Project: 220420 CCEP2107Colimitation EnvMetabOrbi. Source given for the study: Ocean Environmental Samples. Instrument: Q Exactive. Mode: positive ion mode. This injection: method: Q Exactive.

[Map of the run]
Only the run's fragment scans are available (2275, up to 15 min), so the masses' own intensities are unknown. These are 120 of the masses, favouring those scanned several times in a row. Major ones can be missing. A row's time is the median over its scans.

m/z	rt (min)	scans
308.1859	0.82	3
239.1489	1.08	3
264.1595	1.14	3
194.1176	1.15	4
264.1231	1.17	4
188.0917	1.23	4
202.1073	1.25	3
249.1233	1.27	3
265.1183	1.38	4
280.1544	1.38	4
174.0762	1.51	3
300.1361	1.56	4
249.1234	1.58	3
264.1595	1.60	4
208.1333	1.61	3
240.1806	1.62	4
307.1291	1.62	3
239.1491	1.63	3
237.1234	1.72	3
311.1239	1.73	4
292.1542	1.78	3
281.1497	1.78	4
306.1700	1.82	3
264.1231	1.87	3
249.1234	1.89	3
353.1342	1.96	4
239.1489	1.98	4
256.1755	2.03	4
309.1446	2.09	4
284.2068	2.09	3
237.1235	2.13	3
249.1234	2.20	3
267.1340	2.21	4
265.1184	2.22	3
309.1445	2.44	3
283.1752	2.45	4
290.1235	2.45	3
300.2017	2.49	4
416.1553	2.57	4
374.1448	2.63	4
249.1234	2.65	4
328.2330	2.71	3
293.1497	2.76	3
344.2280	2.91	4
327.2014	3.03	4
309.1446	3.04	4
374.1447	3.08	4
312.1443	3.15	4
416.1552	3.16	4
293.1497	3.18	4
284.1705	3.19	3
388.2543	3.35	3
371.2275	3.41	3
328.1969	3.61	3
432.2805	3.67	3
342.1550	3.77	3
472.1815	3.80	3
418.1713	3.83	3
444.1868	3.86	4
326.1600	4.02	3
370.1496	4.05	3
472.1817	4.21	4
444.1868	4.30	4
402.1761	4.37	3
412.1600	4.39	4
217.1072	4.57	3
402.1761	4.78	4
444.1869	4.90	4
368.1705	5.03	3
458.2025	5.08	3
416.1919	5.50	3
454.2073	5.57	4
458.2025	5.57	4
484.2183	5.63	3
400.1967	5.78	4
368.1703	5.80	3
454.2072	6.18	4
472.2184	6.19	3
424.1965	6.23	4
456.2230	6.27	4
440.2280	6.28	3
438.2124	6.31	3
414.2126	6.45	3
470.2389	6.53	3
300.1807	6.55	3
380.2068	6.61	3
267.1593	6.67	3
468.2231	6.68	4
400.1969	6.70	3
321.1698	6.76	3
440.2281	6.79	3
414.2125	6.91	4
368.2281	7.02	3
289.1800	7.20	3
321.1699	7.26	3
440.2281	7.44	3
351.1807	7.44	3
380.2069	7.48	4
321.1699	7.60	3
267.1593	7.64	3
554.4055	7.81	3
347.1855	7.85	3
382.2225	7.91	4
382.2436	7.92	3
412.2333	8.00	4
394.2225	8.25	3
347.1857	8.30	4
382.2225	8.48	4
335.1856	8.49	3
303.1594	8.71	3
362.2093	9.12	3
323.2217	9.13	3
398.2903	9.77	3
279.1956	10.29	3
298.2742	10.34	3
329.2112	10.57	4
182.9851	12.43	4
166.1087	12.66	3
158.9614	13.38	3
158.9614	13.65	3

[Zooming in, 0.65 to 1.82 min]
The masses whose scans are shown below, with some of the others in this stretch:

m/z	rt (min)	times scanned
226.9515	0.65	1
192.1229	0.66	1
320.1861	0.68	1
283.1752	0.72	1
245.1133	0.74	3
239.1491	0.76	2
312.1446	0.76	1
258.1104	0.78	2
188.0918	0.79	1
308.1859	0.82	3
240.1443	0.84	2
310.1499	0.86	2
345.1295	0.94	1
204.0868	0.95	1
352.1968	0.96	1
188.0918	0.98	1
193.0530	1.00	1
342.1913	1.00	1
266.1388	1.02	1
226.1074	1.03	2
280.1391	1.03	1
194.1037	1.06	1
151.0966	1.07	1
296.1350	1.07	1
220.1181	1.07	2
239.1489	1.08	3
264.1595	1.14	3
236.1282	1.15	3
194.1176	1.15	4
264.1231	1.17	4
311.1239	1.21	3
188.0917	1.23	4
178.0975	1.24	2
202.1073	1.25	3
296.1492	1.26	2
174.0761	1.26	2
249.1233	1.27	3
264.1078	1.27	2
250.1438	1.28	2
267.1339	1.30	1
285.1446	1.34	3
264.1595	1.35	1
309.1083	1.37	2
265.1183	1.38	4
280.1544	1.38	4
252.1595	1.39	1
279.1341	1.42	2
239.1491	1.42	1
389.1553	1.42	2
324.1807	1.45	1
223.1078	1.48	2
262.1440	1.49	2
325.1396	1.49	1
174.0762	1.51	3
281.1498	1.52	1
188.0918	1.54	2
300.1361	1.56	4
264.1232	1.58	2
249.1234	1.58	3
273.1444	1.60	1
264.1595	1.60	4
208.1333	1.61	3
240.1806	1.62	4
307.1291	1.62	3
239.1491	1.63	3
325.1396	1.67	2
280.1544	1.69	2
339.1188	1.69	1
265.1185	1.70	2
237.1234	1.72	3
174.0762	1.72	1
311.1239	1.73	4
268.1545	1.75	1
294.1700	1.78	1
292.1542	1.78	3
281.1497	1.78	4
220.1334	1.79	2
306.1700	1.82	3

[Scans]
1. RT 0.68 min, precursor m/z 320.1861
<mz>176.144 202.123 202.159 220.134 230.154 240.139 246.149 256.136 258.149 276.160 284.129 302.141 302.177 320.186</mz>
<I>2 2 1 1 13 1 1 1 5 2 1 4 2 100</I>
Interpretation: Ion formula probably C18H26NO4+.
Peak formulas, by exact mass: 320.186 = precursor; 276.160 = C16H22NO3+ (C2H4O lost); 258.149 = C16H20NO2+ (C2H6O2 lost); 246.149 = C15H20NO2+ (C3H6O2 lost); 240.139 = C16H18NO+; 230.154 = C15H20NO+ (C3H6O3 lost); 220.134 = C13H18NO2+; 202.159 = C14H20N+; 202.123 = C13H16NO+; 176.144 = C12H18N+

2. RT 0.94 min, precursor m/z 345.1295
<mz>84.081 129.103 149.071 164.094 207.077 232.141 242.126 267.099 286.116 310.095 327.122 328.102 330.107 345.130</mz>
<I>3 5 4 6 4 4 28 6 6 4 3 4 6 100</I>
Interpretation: Likely formula C14H20N2O8 ([M+H]+, ion C14H21N2O8+).
Peak formulas, by exact mass: 345.130 = precursor; 330.107 = C13H18N2O8+•; 286.116 = C12H18N2O6+•; 267.099 = C12H15N2O5+ (C2H6O3 lost); 242.126 = C11H18N2O4+•; 207.077 = C10H11N2O3+; 164.094 = C9H12N2O+•; 149.071 = C8H9N2O+; 129.103 = C6H13N2O+; 84.081 = C5H10N+

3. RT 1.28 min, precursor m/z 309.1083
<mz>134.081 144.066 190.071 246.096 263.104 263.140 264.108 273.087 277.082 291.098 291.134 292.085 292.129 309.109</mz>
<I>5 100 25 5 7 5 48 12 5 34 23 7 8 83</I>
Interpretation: Composition C14H17N2O6+; not identified further.
Peak formulas, by exact mass: 309.109 = precursor; 291.098 = C14H15N2O5+ (H2O lost); 277.082 = C13H13N2O5+ (CH4O lost); 273.087 = C14H13N2O4+ (2 H2O lost); 190.071 = C7H12NO5+; 144.066 = C6H10NO3+; 134.081 = C5H12NO3+

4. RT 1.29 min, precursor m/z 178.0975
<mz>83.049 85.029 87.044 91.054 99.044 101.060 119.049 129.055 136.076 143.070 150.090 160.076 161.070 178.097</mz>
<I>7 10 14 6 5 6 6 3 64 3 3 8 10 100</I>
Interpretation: Composition C9H12N3O+; not identified further.
Peak formulas, by exact mass: 178.097 = precursor; 136.076 = C8H10NO+ (CH2N2 lost); 119.049 = C8H7O+ (CH5N3 lost); 91.054 = C7H7+ (C2H5N3O lost); 83.049 = C5H7O+ (C4H5N3 lost)

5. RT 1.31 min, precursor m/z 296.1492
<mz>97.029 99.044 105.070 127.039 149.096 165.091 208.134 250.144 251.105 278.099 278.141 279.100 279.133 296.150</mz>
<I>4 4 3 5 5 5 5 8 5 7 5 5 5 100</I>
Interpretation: Composition C15H22NO5+; not identified further.
Peak formulas, by exact mass: 296.150 = precursor; 250.144 = C14H20NO3+ (CH2O2 lost); 208.134 = C12H18NO2+ (C3H4O3 lost); 165.091 = C10H13O2+; 149.096 = C10H13O+; 127.039 = C6H7O3+; 105.070 = C8H9+; 99.044 = C5H7O2+; 97.029 = C5H5O2+

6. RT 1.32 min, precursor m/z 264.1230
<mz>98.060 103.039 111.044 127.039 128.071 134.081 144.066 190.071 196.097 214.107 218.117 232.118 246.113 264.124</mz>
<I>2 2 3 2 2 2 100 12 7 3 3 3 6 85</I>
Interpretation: Composition C14H18NO4+; not identified further.
Peak formulas, by exact mass: 264.124 = precursor; 246.113 = C14H16NO3+ (H2O lost); 196.097 = C10H14NO3+ (C4H4O lost); 144.066 = C6H10NO3+

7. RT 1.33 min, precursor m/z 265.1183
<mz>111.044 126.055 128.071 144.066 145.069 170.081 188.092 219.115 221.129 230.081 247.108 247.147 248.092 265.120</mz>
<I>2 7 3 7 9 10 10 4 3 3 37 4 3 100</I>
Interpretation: Composition C13H17N2O4+; not identified further.
Peak formulas, by exact mass: 265.120 = precursor; 248.092 = C13H14NO4+ (NH3 lost); 247.108 = C13H15N2O3+ (H2O lost); 230.081 = C13H12NO3+ (H2O + NH3 lost); 221.129 = C12H17N2O2+ (CO2 lost); 188.092 = C8H14NO4+ (C5H3N lost); 170.081 = C8H12NO3+ (C5H5NO lost); 144.066 = C6H10NO3+; 128.071 = C6H10NO2+; 126.055 = C6H8NO2+; 111.044 = C6H7O2+

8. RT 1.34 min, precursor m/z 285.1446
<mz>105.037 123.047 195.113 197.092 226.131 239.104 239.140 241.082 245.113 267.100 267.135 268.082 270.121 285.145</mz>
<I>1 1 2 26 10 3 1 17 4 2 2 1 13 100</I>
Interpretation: [M+H]+ of C13H20N2O5. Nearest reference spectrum Palythene, CC=CNC1=C(OC)C(=NCC(=O)O)CC(O)(CO)C1; the fit is partial, so an isomer is as likely. The isomer CCC=NC1=C(OC)C(=NCC(=O)O)CC(O)(CO)C1 fits about as well.
Peak formulas, by exact mass: 285.145 = precursor; 270.121 = C12H18N2O5+•; 241.082 = C10H13N2O5+ (C3H8 lost); 226.131 = C11H18N2O3+•; 197.092 = C9H13N2O3+ (C4H8O2 lost); 195.113 = C10H15N2O2+ (C3H6O3 lost)

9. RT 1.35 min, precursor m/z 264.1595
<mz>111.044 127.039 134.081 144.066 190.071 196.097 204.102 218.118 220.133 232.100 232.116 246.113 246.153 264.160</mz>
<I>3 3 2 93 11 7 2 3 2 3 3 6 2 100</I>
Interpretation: Composition C15H22NO3+; not identified further.
Peak formulas, by exact mass: 264.160 = precursor; 196.097 = C10H14NO3+ (C5H8 lost); 144.066 = C6H10NO3+

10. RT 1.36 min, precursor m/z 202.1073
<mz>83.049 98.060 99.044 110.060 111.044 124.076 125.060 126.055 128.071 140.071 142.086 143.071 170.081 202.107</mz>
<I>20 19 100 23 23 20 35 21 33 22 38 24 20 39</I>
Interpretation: Composition C9H16NO4+; not identified further.
Peak formulas, by exact mass: 202.107 = precursor; 170.081 = C8H12NO3+ (CH4O lost); 143.071 = C7H11O3+ (C2H5NO lost); 142.086 = C7H12NO2+ (C2H4O2 lost); 140.071 = C7H10NO2+ (C2H6O2 lost); 128.071 = C6H10NO2+ (C3H6O2 lost); 126.055 = C6H8NO2+ (C3H8O2 lost); 125.060 = C7H9O2+ (C2H7NO2 lost); 124.076 = C7H10NO+ (C2H6O3 lost); 111.044 = C6H7O2+ (C3H9NO2 lost); 110.060 = C6H8NO+ (C3H8O3 lost); 99.044 = C5H7O2+; 98.060 = C5H8NO+; 83.049 = C5H7O+

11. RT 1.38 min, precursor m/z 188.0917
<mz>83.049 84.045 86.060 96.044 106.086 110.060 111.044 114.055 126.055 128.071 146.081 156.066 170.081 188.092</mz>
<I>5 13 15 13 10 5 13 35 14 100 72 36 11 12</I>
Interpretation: Composition C8H14NO4+; not identified further.
Peak formulas, by exact mass: 188.092 = precursor; 170.081 = C8H12NO3+ (H2O lost); 156.066 = C7H10NO3+ (CH4O lost); 146.081 = C6H12NO3+ (C2H2O lost); 128.071 = C6H10NO2+ (C2H4O2 lost); 126.055 = C6H8NO2+ (C2H6O2 lost); 114.055 = C5H8NO2+ (C3H6O2 lost); 111.044 = C6H7O2+ (C2H7NO2 lost); 110.060 = C6H8NO+ (C2H6O3 lost); 106.086 = C4H12NO2+ (C4H2O2 lost); 96.044 = C5H6NO+ (C3H8O3 lost); 86.060 = C4H8NO+; 84.045 = C4H6NO+; 83.049 = C5H7O+

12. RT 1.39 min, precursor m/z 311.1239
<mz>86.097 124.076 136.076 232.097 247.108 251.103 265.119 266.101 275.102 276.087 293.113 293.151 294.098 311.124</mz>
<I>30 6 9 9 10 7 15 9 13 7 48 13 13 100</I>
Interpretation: Likely formula C14H18N2O6 ([M+H]+, ion C14H19N2O6+).
Peak formulas, by exact mass: 311.124 = precursor; 294.098 = C14H16NO6+ (NH3 lost); 293.113 = C14H17N2O5+ (H2O lost); 276.087 = C14H14NO5+ (H2O + NH3 lost); 275.102 = C14H15N2O4+ (2 H2O lost); 265.119 = C13H17N2O4+ (CH2O2 lost); 251.103 = C12H15N2O4+ (C2H4O2 lost); 247.108 = C13H15N2O3+ (CH2O2 + H2O lost); 232.097 = C13H14NO3+ (CH5NO3 lost); 136.076 = C8H10NO+; 124.076 = C7H10NO+; 86.097 = C5H12N+

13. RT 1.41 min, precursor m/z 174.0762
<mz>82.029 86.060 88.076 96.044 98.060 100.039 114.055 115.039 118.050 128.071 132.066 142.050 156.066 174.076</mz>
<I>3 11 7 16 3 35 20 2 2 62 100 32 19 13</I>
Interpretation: Composition C7H12NO4+; not identified further. Class: Carboxylic acids and derivatives.
Peak formulas, by exact mass: 174.076 = precursor; 156.066 = C7H10NO3+ (H2O lost); 142.050 = C6H8NO3+ (CH4O lost); 132.066 = C5H10NO3+ (C2H2O lost); 128.071 = C6H10NO2+ (CH2O2 lost); 114.055 = C5H8NO2+ (C2H4O2 lost); 100.039 = C4H6NO2+ (C3H6O2 lost); 96.044 = C5H6NO+ (C2H6O3 lost); 88.076 = C4H10NO+ (C3H2O3 lost); 86.060 = C4H8NO+ (C3H4O3 lost)

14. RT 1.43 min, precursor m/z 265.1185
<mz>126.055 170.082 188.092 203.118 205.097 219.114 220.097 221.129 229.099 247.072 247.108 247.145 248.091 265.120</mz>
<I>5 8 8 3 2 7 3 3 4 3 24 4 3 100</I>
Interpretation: Composition C13H17N2O4+; not identified further.
Peak formulas, by exact mass: 265.120 = precursor; 247.108 = C13H15N2O3+ (H2O lost); 221.129 = C12H17N2O2+ (CO2 lost); 220.097 = C12H14NO3+ (CH3NO lost); 219.114 = C12H15N2O2+ (CH2O2 lost); 205.097 = C11H13N2O2+ (C2H4O2 lost); 203.118 = C12H15N2O+ (CH2O3 lost); 188.092 = C8H14NO4+ (C5H3N lost); 170.082 = C8H12NO3+ (C5H5NO lost); 126.055 = C6H8NO2+

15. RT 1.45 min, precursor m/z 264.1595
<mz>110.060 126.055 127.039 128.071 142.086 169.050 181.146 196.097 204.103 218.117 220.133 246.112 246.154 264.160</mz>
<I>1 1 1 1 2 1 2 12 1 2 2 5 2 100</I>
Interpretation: Composition C15H22NO3+; not identified further.
Peak formulas, by exact mass: 264.160 = precursor; 220.133 = C13H18NO2+ (C2H4O lost); 218.117 = C13H16NO2+ (C2H6O lost); 204.103 = C12H14NO2+ (C3H8O lost); 196.097 = C10H14NO3+ (C5H8 lost); 142.086 = C7H12NO2+; 128.071 = C6H10NO2+; 127.039 = C6H7O3+; 126.055 = C6H8NO2+; 110.060 = C6H8NO+

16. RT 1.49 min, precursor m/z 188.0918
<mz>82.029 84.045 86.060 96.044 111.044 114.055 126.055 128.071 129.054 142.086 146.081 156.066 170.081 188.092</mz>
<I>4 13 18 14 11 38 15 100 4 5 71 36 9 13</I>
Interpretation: Composition C8H14NO4+; not identified further.
Peak formulas, by exact mass: 188.092 = precursor; 170.081 = C8H12NO3+ (H2O lost); 156.066 = C7H10NO3+ (CH4O lost); 146.081 = C6H12NO3+ (C2H2O lost); 142.086 = C7H12NO2+ (CH2O2 lost); 129.054 = C6H9O3+ (C2H5NO lost); 128.071 = C6H10NO2+ (C2H4O2 lost); 126.055 = C6H8NO2+ (C2H6O2 lost); 114.055 = C5H8NO2+ (C3H6O2 lost); 111.044 = C6H7O2+ (C2H7NO2 lost); 96.044 = C5H6NO+ (C3H8O3 lost); 86.060 = C4H8NO+; 84.045 = C4H6NO+; 82.029 = C4H4NO+

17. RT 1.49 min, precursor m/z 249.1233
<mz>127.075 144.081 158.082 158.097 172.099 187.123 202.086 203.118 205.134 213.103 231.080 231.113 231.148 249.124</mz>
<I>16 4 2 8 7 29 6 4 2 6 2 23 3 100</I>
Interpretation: Composition C13H17N2O3+; not identified further.
Peak formulas, by exact mass: 249.124 = precursor; 231.113 = C13H15N2O2+ (H2O lost); 213.103 = C13H13N2O+ (2 H2O lost); 205.134 = C12H17N2O+ (CO2 lost); 203.118 = C12H15N2O+ (CH2O2 lost); 202.086 = C12H12NO2+ (CH5NO lost); 187.123 = C12H15N2+ (CH2O3 lost); 172.099 = C11H12N2+•; 158.097 = C11H12N+ (C2H5NO3 lost); 158.082 = C7H12NO3+ (C6H5N lost); 144.081 = C10H10N+; 127.075 = C7H11O2+

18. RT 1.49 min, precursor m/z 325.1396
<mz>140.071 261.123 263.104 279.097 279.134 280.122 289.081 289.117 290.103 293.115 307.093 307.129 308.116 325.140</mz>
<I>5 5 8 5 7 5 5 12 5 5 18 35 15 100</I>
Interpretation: Composition C15H21N2O6+; not identified further.
Peak formulas, by exact mass: 325.140 = precursor; 307.129 = C15H19N2O5+ (H2O lost); 290.103 = C15H16NO5+ (H2O + NH3 lost); 279.134 = C14H19N2O4+ (CH2O2 lost); 279.097 = C13H15N2O5+ (C2H6O lost); 261.123 = C14H17N2O3+ (CH2O2 + H2O lost); 140.071 = C7H10NO2+

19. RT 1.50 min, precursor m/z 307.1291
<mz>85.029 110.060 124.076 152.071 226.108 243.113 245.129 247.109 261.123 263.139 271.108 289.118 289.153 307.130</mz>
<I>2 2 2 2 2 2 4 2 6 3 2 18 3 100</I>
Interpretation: Composition C15H19N2O5+; not identified further.
Peak formulas, by exact mass: 307.130 = precursor; 289.118 = C15H17N2O4+ (H2O lost); 271.108 = C15H15N2O3+ (2 H2O lost); 263.139 = C14H19N2O3+ (CO2 lost); 261.123 = C14H17N2O3+ (CH2O2 lost); 247.109 = C13H15N2O3+ (C2H4O2 lost); 245.129 = C14H17N2O2+ (CH2O3 lost); 243.113 = C14H15N2O2+ (CH2O2 + H2O lost); 226.108 = C11H16NO4+ (C4H3NO lost); 152.071 = C8H10NO2+; 124.076 = C7H10NO+; 110.060 = C6H8NO+; 85.029 = C4H5O2+

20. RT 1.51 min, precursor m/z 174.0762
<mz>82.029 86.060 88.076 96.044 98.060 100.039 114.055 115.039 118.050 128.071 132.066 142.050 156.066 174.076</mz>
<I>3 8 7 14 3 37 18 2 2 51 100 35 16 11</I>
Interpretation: Likely formula C7H11NO4 ([M+H]+, ion C7H12NO4+). Class: Carboxylic acids and derivatives.
Peak formulas, by exact mass: 174.076 = precursor; 156.066 = C7H10NO3+ (H2O lost); 142.050 = C6H8NO3+ (CH4O lost); 132.066 = C5H10NO3+ (C2H2O lost); 128.071 = C6H10NO2+ (CH2O2 lost); 114.055 = C5H8NO2+ (C2H4O2 lost); 100.039 = C4H6NO2+ (C3H6O2 lost); 96.044 = C5H6NO+ (C2H6O3 lost); 88.076 = C4H10NO+ (C3H2O3 lost); 86.060 = C4H8NO+ (C3H4O3 lost)

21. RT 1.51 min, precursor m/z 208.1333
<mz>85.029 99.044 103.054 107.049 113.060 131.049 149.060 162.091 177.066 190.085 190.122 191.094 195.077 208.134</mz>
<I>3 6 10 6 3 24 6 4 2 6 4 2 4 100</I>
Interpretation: Composition C12H18NO2+; not identified further.
Peak formulas, by exact mass: 208.134 = precursor; 190.122 = C12H16NO+ (H2O lost); 162.091 = C10H12NO+ (C2H6O lost); 149.060 = C9H9O2+ (C3H9N lost); 131.049 = C9H7O+; 113.060 = C6H9O2+ (C6H9N lost); 107.049 = C7H7O+; 103.054 = C8H7+; 99.044 = C5H7O2+; 85.029 = C4H5O2+

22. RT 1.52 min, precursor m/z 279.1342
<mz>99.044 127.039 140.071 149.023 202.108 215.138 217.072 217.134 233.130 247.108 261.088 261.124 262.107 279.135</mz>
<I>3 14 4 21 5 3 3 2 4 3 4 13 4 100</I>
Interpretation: Composition C14H19N2O4+; not identified further.
Peak formulas, by exact mass: 279.135 = precursor; 262.107 = C14H16NO4+ (NH3 lost); 261.124 = C14H17N2O3+ (H2O lost); 247.108 = C13H15N2O3+ (CH4O lost); 217.134 = C13H17N2O+ (CH2O3 lost); 202.108 = C9H16NO4+ (C5H3N lost); 149.023 = C8H5O3+; 140.071 = C7H10NO2+; 127.039 = C6H7O3+; 99.044 = C5H7O2+

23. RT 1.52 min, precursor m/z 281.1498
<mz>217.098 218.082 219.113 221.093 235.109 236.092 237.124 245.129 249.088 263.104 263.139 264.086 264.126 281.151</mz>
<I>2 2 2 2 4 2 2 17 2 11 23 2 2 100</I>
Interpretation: Composition C14H21N2O4+; not identified further.
Peak formulas, by exact mass: 281.151 = precursor; 263.139 = C14H19N2O3+ (H2O lost); 245.129 = C14H17N2O2+ (2 H2O lost); 237.124 = C12H17N2O3+ (C2H4O lost); 236.092 = C12H14NO4+ (C2H7N lost); 221.093 = C11H13N2O3+ (C3H8O lost); 219.113 = C12H15N2O2+ (C2H6O2 lost); 218.082 = C12H12NO3+; 217.098 = C12H13N2O2+

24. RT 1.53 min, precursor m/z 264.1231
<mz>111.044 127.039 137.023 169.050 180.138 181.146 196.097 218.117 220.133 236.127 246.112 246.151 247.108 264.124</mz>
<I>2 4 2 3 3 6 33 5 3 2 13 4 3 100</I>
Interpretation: Composition C14H18NO4+; not identified further.
Peak formulas, by exact mass: 264.124 = precursor; 246.112 = C14H16NO3+ (H2O lost); 220.133 = C13H18NO2+ (CO2 lost); 218.117 = C13H16NO2+ (CH2O2 lost); 196.097 = C10H14NO3+ (C4H4O lost); 180.138 = C11H18NO+ (C3O3 lost); 169.050 = C8H9O4+ (C6H9N lost); 137.023 = C7H5O3+; 127.039 = C6H7O3+; 111.044 = C6H7O2+

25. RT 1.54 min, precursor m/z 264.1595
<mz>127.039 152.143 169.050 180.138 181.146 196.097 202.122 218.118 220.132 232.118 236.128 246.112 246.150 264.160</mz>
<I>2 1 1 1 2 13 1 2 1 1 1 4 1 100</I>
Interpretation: Composition C15H22NO3+; not identified further.
Peak formulas, by exact mass: 264.160 = precursor; 236.128 = C13H18NO3+ (C2H4 lost); 218.118 = C13H16NO2+ (C2H6O lost); 202.122 = C13H16NO+ (C2H6O2 lost); 196.097 = C10H14NO3+ (C5H8 lost); 180.138 = C11H18NO+ (C4H4O2 lost); 152.143 = C10H18N+; 127.039 = C6H7O3+

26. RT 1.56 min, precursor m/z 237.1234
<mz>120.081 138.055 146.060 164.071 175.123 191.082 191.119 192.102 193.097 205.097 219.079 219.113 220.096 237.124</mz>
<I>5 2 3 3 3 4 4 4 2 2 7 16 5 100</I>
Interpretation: Composition C12H17N2O3+; not identified further.
Peak formulas, by exact mass: 237.124 = precursor; 220.096 = C12H14NO3+ (NH3 lost); 219.113 = C12H15N2O2+ (H2O lost); 205.097 = C11H13N2O2+ (CH4O lost); 193.097 = C10H13N2O2+ (C2H4O lost); 192.102 = C11H14NO2+ (CH3NO lost); 191.082 = C10H11N2O2+ (C2H6O lost); 175.123 = C11H15N2+ (CH2O3 lost); 164.071 = C9H10NO2+ (C3H7NO lost); 146.060 = C9H8NO+ (C3H9NO2 lost); 138.055 = C7H8NO2+ (C5H9NO lost); 120.081 = C8H10N+

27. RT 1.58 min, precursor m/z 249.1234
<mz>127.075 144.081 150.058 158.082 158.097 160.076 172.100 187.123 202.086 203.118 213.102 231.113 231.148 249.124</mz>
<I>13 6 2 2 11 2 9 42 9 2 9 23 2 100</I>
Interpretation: Composition C13H17N2O3+; not identified further.
Peak formulas, by exact mass: 249.124 = precursor; 231.113 = C13H15N2O2+ (H2O lost); 213.102 = C13H13N2O+ (2 H2O lost); 203.118 = C12H15N2O+ (CH2O2 lost); 202.086 = C12H12NO2+ (CH5NO lost); 187.123 = C12H15N2+ (CH2O3 lost); 172.100 = C11H12N2+•; 160.076 = C10H10NO+ (C3H7NO2 lost); 158.097 = C11H12N+ (C2H5NO3 lost); 158.082 = C7H12NO3+ (C6H5N lost); 144.081 = C10H10N+; 127.075 = C7H11O2+

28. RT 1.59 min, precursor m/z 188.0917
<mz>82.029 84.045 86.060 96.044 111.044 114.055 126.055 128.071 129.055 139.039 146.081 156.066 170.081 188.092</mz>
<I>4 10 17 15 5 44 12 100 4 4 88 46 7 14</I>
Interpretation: Composition C8H14NO4+; not identified further. Class: Organooxygen compounds.
Peak formulas, by exact mass: 188.092 = precursor; 170.081 = C8H12NO3+ (H2O lost); 156.066 = C7H10NO3+ (CH4O lost); 146.081 = C6H12NO3+ (C2H2O lost); 139.039 = C7H7O3+; 129.055 = C6H9O3+ (C2H5NO lost); 128.071 = C6H10NO2+ (C2H4O2 lost); 126.055 = C6H8NO2+ (C2H6O2 lost); 114.055 = C5H8NO2+ (C3H6O2 lost); 111.044 = C6H7O2+ (C2H7NO2 lost); 96.044 = C5H6NO+ (C3H8O3 lost); 86.060 = C4H8NO+; 84.045 = C4H6NO+; 82.029 = C4H4NO+

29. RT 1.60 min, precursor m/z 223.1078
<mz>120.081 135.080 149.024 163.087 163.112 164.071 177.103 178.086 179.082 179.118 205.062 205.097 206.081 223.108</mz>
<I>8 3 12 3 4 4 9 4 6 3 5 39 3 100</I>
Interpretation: Composition C11H15N2O3+; not identified further.
Peak formulas, by exact mass: 223.108 = precursor; 206.081 = C11H12NO3+ (NH3 lost); 205.097 = C11H13N2O2+ (H2O lost); 179.118 = C10H15N2O+ (CO2 lost); 179.082 = C9H11N2O2+ (C2H4O lost); 178.086 = C10H12NO2+ (CH3NO lost); 177.103 = C10H13N2O+ (CH2O2 lost); 164.071 = C9H10NO2+ (C2H5NO lost); 163.087 = C9H11N2O+ (C2H4O2 lost); 149.024 = C8H5O3+ (C3H10N2 lost); 135.080 = C9H11O+ (C2H4N2O2 lost); 120.081 = C8H10N+

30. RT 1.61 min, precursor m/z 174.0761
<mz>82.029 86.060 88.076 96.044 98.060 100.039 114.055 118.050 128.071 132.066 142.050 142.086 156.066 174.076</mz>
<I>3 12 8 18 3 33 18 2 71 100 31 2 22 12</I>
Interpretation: Likely formula C7H11NO4 ([M+H]+, ion C7H12NO4+).
Peak formulas, by exact mass: 174.076 = precursor; 156.066 = C7H10NO3+ (H2O lost); 142.050 = C6H8NO3+ (CH4O lost); 132.066 = C5H10NO3+ (C2H2O lost); 128.071 = C6H10NO2+ (CH2O2 lost); 114.055 = C5H8NO2+ (C2H4O2 lost); 100.039 = C4H6NO2+ (C3H6O2 lost); 96.044 = C5H6NO+ (C2H6O3 lost); 88.076 = C4H10NO+ (C3H2O3 lost); 86.060 = C4H8NO+ (C3H4O3 lost)

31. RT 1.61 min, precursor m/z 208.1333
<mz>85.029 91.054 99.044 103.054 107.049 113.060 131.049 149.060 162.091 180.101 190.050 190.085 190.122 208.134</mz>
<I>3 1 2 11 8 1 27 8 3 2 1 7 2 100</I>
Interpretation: Composition C12H18NO2+; not identified further.
Peak formulas, by exact mass: 208.134 = precursor; 190.122 = C12H16NO+ (H2O lost); 162.091 = C10H12NO+ (C2H6O lost); 149.060 = C9H9O2+ (C3H9N lost); 131.049 = C9H7O+; 113.060 = C6H9O2+ (C6H9N lost); 107.049 = C7H7O+; 103.054 = C8H7+; 99.044 = C5H7O2+; 91.054 = C7H7+; 85.029 = C4H5O2+

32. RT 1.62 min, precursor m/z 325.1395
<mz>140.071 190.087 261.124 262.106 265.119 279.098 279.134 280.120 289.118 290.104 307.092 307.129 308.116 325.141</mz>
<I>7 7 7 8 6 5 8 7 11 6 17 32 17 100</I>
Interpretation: Composition C15H21N2O6+; not identified further.
Peak formulas, by exact mass: 325.141 = precursor; 307.129 = C15H19N2O5+ (H2O lost); 289.118 = C15H17N2O4+ (2 H2O lost); 279.134 = C14H19N2O4+ (CH2O2 lost); 279.098 = C13H15N2O5+ (C2H6O lost); 265.119 = C13H17N2O4+ (C2H4O2 lost); 261.124 = C14H17N2O3+ (CH2O2 + H2O lost); 190.087 = C11H12NO2+; 140.071 = C7H10NO2+

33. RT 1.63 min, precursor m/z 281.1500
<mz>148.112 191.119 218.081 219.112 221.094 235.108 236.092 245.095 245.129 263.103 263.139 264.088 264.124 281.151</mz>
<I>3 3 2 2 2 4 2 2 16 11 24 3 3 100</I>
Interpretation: Composition C14H21N2O4+; not identified further.
Peak formulas, by exact mass: 281.151 = precursor; 263.139 = C14H19N2O3+ (H2O lost); 245.129 = C14H17N2O2+ (2 H2O lost); 236.092 = C12H14NO4+ (C2H7N lost); 235.108 = C12H15N2O3+ (C2H6O lost); 219.112 = C12H15N2O2+ (C2H6O2 lost); 218.081 = C12H12NO3+; 191.119 = C11H15N2O+ (C3H6O3 lost); 148.112 = C10H14N+

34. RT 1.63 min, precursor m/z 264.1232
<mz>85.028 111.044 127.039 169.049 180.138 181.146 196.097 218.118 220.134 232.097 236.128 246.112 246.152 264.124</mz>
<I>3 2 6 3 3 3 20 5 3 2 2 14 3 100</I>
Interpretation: Composition C14H18NO4+; not identified further.
Peak formulas, by exact mass: 264.124 = precursor; 246.112 = C14H16NO3+ (H2O lost); 236.128 = C13H18NO3+ (CO lost); 232.097 = C13H14NO3+ (CH4O lost); 220.134 = C13H18NO2+ (CO2 lost); 218.118 = C13H16NO2+ (CH2O2 lost); 196.097 = C10H14NO3+ (C4H4O lost); 180.138 = C11H18NO+ (C3O3 lost); 169.049 = C8H9O4+ (C6H9N lost); 127.039 = C6H7O3+; 111.044 = C6H7O2+; 85.028 = C4H5O2+

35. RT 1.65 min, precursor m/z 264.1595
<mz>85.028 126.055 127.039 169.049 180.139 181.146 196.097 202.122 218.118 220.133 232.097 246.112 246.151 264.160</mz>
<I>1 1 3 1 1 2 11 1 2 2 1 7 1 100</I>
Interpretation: Composition C15H22NO3+; not identified further.
Peak formulas, by exact mass: 264.160 = precursor; 220.133 = C13H18NO2+ (C2H4O lost); 218.118 = C13H16NO2+ (C2H6O lost); 202.122 = C13H16NO+ (C2H6O2 lost); 196.097 = C10H14NO3+ (C5H8 lost); 180.139 = C11H18NO+ (C4H4O2 lost); 127.039 = C6H7O3+; 126.055 = C6H8NO2+; 85.028 = C4H5O2+

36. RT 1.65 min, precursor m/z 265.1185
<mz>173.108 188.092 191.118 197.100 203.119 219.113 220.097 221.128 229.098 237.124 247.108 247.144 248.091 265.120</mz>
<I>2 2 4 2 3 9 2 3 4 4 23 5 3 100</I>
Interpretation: Composition C13H17N2O4+; not identified further.
Peak formulas, by exact mass: 265.120 = precursor; 247.108 = C13H15N2O3+ (H2O lost); 237.124 = C12H17N2O3+ (CO lost); 229.098 = C13H13N2O2+ (2 H2O lost); 221.128 = C12H17N2O2+ (CO2 lost); 220.097 = C12H14NO3+ (CH3NO lost); 219.113 = C12H15N2O2+ (CH2O2 lost); 203.119 = C12H15N2O+ (CH2O3 lost); 191.118 = C11H15N2O+ (C2H2O3 lost); 188.092 = C8H14NO4+ (C5H3N lost); 173.108 = C11H13N2+ (C2H4O4 lost)

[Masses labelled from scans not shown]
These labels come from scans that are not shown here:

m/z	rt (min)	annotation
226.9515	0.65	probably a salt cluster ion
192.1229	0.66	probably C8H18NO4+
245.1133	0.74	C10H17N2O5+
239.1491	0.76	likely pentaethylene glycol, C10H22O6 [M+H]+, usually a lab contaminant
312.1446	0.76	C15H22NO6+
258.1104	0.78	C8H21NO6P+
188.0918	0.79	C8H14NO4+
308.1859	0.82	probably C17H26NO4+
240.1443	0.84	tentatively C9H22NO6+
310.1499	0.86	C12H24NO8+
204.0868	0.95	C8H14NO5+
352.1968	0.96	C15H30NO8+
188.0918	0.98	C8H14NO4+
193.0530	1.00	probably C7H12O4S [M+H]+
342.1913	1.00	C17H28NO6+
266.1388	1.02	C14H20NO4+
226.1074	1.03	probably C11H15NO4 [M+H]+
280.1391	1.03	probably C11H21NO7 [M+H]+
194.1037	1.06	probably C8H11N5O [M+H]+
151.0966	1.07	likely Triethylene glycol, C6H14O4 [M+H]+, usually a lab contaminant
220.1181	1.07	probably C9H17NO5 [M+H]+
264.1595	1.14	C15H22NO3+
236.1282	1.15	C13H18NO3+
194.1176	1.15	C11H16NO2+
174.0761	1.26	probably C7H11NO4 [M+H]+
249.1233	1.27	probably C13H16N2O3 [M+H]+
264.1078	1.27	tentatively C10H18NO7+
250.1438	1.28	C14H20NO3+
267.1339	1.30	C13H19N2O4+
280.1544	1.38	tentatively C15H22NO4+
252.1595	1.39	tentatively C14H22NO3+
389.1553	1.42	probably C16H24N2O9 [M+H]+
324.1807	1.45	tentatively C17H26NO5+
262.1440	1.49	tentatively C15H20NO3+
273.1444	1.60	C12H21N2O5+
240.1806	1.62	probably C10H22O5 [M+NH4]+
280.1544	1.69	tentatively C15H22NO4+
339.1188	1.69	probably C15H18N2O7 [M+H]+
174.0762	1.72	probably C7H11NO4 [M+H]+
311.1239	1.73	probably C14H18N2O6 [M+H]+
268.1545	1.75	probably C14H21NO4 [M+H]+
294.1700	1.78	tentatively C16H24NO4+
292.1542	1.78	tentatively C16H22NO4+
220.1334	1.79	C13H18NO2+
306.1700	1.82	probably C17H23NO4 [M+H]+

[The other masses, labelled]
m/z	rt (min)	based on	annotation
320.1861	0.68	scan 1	tentatively C18H26NO4+
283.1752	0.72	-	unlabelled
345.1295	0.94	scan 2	probably C14H20N2O8 [M+H]+
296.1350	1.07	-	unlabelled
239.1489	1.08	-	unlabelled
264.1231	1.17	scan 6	C14H18NO4+
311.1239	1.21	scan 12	probably C14H18N2O6 [M+H]+
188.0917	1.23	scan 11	C8H14NO4+
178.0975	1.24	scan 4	C9H12N3O+
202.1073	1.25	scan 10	C9H16NO4+
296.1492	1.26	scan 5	C15H22NO5+
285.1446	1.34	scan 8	tentatively Palythene or an isomer, C13H20N2O5 [M+H]+
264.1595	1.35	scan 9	C15H22NO3+
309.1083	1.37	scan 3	C14H17N2O6+
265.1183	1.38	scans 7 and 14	C13H17N2O4+
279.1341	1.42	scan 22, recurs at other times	C14H19N2O4+ (perhaps background, or a peak's tail)
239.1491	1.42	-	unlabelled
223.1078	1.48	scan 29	C11H15N2O3+
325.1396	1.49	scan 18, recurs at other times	C15H21N2O6+ (perhaps background, or a peak's tail)
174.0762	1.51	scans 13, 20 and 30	probably C7H11NO4 [M+H]+
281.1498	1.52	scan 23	C14H21N2O4+
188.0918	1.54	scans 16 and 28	C8H14NO4+
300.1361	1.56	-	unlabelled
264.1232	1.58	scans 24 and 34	C14H18NO4+
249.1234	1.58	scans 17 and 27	C13H17N2O3+
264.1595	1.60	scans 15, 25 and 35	C15H22NO3+
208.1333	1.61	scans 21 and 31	C12H18NO2+
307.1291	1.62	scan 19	C15H19N2O5+
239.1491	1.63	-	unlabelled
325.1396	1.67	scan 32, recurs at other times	C15H21N2O6+ (perhaps background, or a peak's tail)
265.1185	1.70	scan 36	C13H17N2O4+
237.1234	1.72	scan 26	C12H17N2O3+
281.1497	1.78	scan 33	C14H21N2O4+